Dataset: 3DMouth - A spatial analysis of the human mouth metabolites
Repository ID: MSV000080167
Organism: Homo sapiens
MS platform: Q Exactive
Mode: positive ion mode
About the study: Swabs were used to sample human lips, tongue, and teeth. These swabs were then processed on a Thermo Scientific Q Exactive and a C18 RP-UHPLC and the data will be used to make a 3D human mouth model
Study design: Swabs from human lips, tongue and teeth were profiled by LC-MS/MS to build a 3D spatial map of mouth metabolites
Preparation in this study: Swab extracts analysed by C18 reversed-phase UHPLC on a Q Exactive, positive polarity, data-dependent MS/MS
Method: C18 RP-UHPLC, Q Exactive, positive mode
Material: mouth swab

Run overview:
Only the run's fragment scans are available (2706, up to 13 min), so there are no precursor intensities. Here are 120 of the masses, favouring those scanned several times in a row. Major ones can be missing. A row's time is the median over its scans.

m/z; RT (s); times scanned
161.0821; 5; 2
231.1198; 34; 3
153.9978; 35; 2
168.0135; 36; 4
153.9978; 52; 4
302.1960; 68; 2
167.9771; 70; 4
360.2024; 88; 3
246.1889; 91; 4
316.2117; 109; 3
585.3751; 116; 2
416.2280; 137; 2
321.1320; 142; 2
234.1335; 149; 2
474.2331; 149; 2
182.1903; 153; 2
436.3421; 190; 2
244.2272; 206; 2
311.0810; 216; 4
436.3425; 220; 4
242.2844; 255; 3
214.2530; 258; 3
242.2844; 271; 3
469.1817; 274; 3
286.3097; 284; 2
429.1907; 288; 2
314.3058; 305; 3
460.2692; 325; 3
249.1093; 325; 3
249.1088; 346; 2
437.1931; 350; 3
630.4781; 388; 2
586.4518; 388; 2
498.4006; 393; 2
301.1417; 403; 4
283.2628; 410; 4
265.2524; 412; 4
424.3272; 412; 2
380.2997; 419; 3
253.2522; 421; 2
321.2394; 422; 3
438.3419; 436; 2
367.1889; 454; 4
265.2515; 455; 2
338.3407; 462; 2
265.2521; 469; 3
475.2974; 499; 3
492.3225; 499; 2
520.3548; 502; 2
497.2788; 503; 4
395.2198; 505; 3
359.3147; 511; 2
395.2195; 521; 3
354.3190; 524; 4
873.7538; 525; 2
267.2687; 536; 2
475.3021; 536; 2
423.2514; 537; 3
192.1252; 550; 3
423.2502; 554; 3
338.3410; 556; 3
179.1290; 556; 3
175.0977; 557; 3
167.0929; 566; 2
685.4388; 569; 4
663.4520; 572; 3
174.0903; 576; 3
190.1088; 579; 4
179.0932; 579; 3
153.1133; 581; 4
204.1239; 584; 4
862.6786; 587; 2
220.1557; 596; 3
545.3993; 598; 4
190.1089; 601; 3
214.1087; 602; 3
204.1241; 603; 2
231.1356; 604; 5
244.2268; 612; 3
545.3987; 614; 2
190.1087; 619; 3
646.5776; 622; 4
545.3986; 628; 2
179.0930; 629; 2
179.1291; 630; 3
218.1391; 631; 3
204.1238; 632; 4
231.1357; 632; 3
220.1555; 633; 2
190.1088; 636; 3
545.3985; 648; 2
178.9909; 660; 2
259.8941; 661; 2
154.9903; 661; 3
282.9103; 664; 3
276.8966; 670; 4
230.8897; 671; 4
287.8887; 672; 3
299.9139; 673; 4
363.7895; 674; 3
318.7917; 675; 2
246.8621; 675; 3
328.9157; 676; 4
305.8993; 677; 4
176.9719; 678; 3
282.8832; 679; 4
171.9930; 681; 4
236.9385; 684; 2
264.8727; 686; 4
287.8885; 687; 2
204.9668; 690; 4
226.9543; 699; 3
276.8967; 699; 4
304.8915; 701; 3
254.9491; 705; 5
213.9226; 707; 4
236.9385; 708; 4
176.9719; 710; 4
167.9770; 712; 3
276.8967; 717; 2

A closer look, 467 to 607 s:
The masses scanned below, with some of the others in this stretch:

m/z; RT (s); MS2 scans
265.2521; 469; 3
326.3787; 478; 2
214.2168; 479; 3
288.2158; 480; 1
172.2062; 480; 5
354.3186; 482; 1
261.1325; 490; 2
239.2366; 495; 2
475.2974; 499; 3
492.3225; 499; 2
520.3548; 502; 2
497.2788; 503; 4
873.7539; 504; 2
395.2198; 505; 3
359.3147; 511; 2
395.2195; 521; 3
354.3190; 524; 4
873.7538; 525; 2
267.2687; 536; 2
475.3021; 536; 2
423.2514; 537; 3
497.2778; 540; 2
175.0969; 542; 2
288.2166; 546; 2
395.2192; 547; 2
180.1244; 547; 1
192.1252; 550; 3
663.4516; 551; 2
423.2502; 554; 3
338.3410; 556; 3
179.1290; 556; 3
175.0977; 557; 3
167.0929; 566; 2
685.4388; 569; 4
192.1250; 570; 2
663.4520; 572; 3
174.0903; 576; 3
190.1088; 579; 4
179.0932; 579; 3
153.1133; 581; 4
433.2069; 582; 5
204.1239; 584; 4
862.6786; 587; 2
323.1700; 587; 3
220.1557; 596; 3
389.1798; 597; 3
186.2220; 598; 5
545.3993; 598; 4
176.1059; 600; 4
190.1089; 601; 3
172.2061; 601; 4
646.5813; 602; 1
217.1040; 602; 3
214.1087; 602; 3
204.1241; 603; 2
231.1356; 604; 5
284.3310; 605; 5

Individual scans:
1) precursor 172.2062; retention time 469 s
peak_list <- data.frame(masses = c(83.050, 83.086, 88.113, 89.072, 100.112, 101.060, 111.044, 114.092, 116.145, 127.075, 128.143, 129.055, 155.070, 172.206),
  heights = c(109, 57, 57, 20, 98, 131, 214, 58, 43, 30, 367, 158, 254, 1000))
Best ion formula, uncertain: C11H26N+. The call may need more than this one scan.

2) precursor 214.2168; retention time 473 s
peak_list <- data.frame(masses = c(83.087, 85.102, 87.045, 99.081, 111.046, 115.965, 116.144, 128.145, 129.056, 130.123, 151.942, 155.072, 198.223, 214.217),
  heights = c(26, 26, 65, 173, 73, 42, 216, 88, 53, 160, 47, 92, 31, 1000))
Likely formula C13H27NO ([M+H]+, ion C13H28NO+). This scan alone may not settle the call. Estimated probability 0.89.

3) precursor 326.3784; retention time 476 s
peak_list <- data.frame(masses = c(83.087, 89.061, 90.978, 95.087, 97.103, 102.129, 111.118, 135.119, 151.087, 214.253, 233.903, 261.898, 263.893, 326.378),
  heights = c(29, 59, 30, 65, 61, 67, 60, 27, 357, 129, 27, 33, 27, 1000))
Best ion formula, uncertain: C22H48N+. The call may need more than this one scan.

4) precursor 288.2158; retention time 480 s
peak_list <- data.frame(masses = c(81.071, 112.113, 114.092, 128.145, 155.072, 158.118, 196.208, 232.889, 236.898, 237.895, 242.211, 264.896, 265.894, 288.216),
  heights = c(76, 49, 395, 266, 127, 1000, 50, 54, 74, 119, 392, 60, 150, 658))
Neutral losses: CH2O2 to 242.211. Small ions: 81.071 C6H9+.

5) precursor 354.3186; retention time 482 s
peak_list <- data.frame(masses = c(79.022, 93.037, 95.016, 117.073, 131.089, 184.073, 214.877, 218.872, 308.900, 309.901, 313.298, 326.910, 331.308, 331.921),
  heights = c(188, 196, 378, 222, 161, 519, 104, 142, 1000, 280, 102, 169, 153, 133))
Not annotated.

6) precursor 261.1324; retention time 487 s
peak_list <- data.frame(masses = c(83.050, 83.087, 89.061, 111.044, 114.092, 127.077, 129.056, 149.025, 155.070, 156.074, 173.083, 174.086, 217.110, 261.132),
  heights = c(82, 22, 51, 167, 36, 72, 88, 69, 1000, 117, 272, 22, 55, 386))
Likely magnesium adduct ion: MgC12H19N3O2+. Estimated probability 0.65.

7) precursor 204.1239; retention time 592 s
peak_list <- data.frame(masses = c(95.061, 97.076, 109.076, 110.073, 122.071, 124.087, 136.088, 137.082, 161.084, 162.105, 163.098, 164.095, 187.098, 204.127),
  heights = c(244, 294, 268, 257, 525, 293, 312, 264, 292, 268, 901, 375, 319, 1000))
Neutral losses: NH3 to 187.098. Small ions: 124.087 C6H10N3+, 122.071 C6H8N3+, 109.076 C6H9N2+, 97.076 C5H9N2+, 95.061 C5H7N2+. Tentative formulas, best first: C10H14N5+, score 0.38.

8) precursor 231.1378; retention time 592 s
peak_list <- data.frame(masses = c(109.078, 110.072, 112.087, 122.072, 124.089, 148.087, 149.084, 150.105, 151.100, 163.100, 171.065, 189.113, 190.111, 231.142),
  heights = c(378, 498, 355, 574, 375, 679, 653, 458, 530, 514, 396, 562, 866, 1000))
Small ions: 112.087 C5H10N3+, 110.072 C5H8N3+.

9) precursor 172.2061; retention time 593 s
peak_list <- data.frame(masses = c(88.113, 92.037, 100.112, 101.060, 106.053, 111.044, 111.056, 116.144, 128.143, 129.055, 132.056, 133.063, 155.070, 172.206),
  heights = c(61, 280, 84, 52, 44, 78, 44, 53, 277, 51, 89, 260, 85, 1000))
Neutral losses: C4H8 to 116.144. Best ion formula, uncertain: C11H26N+. The call may need more than this one scan.

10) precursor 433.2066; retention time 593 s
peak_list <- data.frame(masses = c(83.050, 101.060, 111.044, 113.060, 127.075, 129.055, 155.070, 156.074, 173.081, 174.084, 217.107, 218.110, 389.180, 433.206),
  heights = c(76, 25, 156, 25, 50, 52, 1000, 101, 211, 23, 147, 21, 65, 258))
[M+H]+ of C20H32O10; best candidate, uncertain: 1,4,7,14,17,20-hexaoxacyclohexacosane-8,13,21,26-tetrone, O=C1CCCCC(=O)OCCOCCOC(=O)CCCCC(=O)OCCOCCO1. Estimated probability 0.67. Likely class: Carboxylic acids and derivatives.
Candidates for C20H32O10 [M+H]+, with the chance of each: 1,4,7,14,17,20-hexaoxacyclohexacosane-8,13,21,26-tetrone, O=C1CCCCC(=O)OCCOCCOC(=O)CCCCC(=O)OCCOCCO1, p=67%; not listed, p=33%

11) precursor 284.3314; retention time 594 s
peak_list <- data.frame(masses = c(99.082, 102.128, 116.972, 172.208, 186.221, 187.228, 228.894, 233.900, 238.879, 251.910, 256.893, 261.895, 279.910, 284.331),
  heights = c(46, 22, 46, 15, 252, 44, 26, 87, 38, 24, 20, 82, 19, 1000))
Small ions: 102.128 C6H16N+.

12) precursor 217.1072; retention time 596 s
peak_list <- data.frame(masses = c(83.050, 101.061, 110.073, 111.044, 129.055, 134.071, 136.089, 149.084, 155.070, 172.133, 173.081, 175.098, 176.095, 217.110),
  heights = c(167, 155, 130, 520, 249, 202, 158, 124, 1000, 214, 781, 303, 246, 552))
Neutral losses: C2H2O to 175.098. Small ions: 134.071 C7H8N3+, 101.061 C5H9O2+.

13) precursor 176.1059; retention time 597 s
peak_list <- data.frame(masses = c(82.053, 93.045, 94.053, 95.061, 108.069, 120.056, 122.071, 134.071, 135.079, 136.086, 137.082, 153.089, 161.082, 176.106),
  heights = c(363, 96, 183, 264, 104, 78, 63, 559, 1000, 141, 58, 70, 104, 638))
Small ions: 134.071 C7H8N3+, 122.071 C6H8N3+, 120.056 C6H6N3+.

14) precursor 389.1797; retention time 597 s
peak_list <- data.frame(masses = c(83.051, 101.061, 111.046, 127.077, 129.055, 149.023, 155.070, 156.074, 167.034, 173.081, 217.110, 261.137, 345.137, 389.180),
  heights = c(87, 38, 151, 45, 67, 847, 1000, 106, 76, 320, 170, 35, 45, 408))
[M+H]+ of C18H28O9; best candidate, uncertain: 1,4,7,14,17-pentaoxacyclotricosane-8,13,18,23-tetrone, O=C1CCCCC(=O)OCCOC(=O)CCCCC(=O)OCCOCCO1. Estimated probability 0.65.
Candidates for C18H28O9 [M+H]+, with the chance of each: 1,4,7,14,17-pentaoxacyclotricosane-8,13,18,23-tetrone, O=C1CCCCC(=O)OCCOC(=O)CCCCC(=O)OCCOCCO1, p=65%; not listed, p=35%

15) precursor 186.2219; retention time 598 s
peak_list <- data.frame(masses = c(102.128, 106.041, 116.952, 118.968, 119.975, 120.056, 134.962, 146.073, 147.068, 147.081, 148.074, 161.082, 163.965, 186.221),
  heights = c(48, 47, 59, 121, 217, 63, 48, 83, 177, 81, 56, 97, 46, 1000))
Best ion formula, uncertain: C12H28N+. Possibly formed in the source.

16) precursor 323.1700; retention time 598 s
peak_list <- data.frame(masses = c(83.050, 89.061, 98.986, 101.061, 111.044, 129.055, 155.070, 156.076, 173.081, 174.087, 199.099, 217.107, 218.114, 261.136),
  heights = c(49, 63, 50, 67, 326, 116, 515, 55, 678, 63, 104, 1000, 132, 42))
Ion formula C14H27O8+; adduct and structure open. Estimated probability 0.98. Likely class: Fatty Acyls.

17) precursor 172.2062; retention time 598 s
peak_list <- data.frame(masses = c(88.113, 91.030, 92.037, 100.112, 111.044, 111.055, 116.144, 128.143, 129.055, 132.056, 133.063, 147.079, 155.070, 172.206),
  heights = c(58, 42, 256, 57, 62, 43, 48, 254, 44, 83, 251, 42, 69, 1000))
Neutral losses: C4H8 to 116.144. Best ion formula, uncertain: C11H26N+. The call may need more than this one scan.

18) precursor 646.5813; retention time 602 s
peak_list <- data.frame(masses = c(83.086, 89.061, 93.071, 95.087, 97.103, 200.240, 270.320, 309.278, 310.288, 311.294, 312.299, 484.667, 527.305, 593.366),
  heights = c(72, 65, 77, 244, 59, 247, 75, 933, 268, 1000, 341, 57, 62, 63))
Best ion formula, uncertain: C41H76NO4+. This scan alone may not settle the call.

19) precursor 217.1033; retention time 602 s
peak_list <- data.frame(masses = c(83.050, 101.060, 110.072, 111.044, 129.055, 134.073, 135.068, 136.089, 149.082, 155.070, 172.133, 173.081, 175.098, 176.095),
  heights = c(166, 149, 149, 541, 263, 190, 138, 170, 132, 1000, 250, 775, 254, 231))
Not annotated.

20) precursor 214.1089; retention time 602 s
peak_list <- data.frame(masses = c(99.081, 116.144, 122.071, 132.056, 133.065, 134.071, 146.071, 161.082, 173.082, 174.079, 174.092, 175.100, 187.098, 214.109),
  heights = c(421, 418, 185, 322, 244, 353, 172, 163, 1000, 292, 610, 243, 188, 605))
Neutral losses: HCN to 187.098. Ion formula C11H12N5+; adduct and structure open. This scan alone may not settle the call. Estimated probability 0.93.

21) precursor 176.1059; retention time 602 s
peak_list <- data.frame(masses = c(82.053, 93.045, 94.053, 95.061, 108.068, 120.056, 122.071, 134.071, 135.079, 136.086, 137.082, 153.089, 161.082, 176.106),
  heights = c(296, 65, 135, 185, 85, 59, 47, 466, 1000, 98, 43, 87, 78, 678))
Small ions: 134.071 C7H8N3+, 120.056 C6H6N3+.

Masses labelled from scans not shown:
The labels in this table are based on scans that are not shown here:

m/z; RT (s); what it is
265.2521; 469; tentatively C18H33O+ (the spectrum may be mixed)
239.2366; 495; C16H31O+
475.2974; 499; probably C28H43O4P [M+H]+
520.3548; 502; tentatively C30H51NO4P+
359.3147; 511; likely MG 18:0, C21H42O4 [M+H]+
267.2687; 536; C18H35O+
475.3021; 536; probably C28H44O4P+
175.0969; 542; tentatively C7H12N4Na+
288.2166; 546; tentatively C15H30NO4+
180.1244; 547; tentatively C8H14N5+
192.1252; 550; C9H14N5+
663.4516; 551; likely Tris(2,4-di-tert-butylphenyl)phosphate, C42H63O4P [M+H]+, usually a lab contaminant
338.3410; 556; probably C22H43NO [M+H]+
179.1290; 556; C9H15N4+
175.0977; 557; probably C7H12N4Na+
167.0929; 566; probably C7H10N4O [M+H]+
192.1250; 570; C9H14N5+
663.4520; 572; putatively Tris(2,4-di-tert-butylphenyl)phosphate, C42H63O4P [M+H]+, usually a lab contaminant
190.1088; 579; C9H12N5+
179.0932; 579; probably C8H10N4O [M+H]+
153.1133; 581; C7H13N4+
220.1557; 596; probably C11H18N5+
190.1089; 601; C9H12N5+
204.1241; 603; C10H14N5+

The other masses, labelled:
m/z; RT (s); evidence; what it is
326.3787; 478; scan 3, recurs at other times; tentatively C22H48N+ (perhaps background, or a peak's tail)
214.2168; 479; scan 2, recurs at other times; probably C13H27NO [M+H]+ (perhaps background, or a peak's tail)
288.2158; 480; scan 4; unknown
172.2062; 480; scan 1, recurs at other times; tentatively C11H26N+ (perhaps background, or a peak's tail)
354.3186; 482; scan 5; unknown
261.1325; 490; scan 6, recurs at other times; probably a magnesium adduct ion (perhaps background, or a peak's tail)
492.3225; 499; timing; probably [M+NH4]+ of the molecule that gives 475.2974 (C28H43O4P)
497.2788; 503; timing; probably [M+Na]+ of the molecule that gives 475.2974 (C28H43O4P)
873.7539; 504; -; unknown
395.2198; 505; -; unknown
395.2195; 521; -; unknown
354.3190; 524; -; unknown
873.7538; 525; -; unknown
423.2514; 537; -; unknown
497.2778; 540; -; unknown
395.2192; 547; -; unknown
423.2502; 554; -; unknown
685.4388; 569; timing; probably [M+Na]+ of the molecule that gives 663.4520 (putatively Tris(2,4-di-tert-butylphenyl)phosphate), usually a lab contaminant
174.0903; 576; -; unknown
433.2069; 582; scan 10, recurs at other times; tentatively 1,4,7,14,17,20-hexaoxacyclohexacosane-8,13,21,26-tetrone, C20H32O10 [M+H]+, usually a lab contaminant (perhaps background, or a peak's tail)
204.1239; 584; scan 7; unknown
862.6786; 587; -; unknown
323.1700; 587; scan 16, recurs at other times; C14H27O8+ (perhaps background, or a peak's tail)
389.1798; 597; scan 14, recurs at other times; tentatively 1,4,7,14,17-pentaoxacyclotricosane-8,13,18,23-tetrone, C18H28O9 [M+H]+, usually a lab contaminant (perhaps background, or a peak's tail)
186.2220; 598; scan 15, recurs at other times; tentatively C12H28N+ (perhaps background, or a peak's tail)
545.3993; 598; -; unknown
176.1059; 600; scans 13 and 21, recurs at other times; unknown (perhaps background, or a peak's tail)
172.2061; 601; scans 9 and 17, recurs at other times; tentatively C11H26N+ (perhaps background, or a peak's tail)
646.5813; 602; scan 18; tentatively C41H76NO4+
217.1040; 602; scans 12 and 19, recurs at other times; unknown (perhaps background, or a peak's tail)
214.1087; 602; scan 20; probably C11H12N5+
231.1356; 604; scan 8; unknown
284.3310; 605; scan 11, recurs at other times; unknown (perhaps background, or a peak's tail)

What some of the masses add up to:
- At 499 s, 3 masses probably come from one molecule, C28H43O4P: 475.2974 [M+H]+, 497.2788 [M+Na]+ and 492.3225 [M+NH4]+.
- At 572 s, 2 masses probably come from one molecule, putatively Tris(2,4-di-tert-butylphenyl)phosphate (C42H63O4P), usually a lab contaminant: 663.4520 [M+H]+ and 685.4388 [M+Na]+.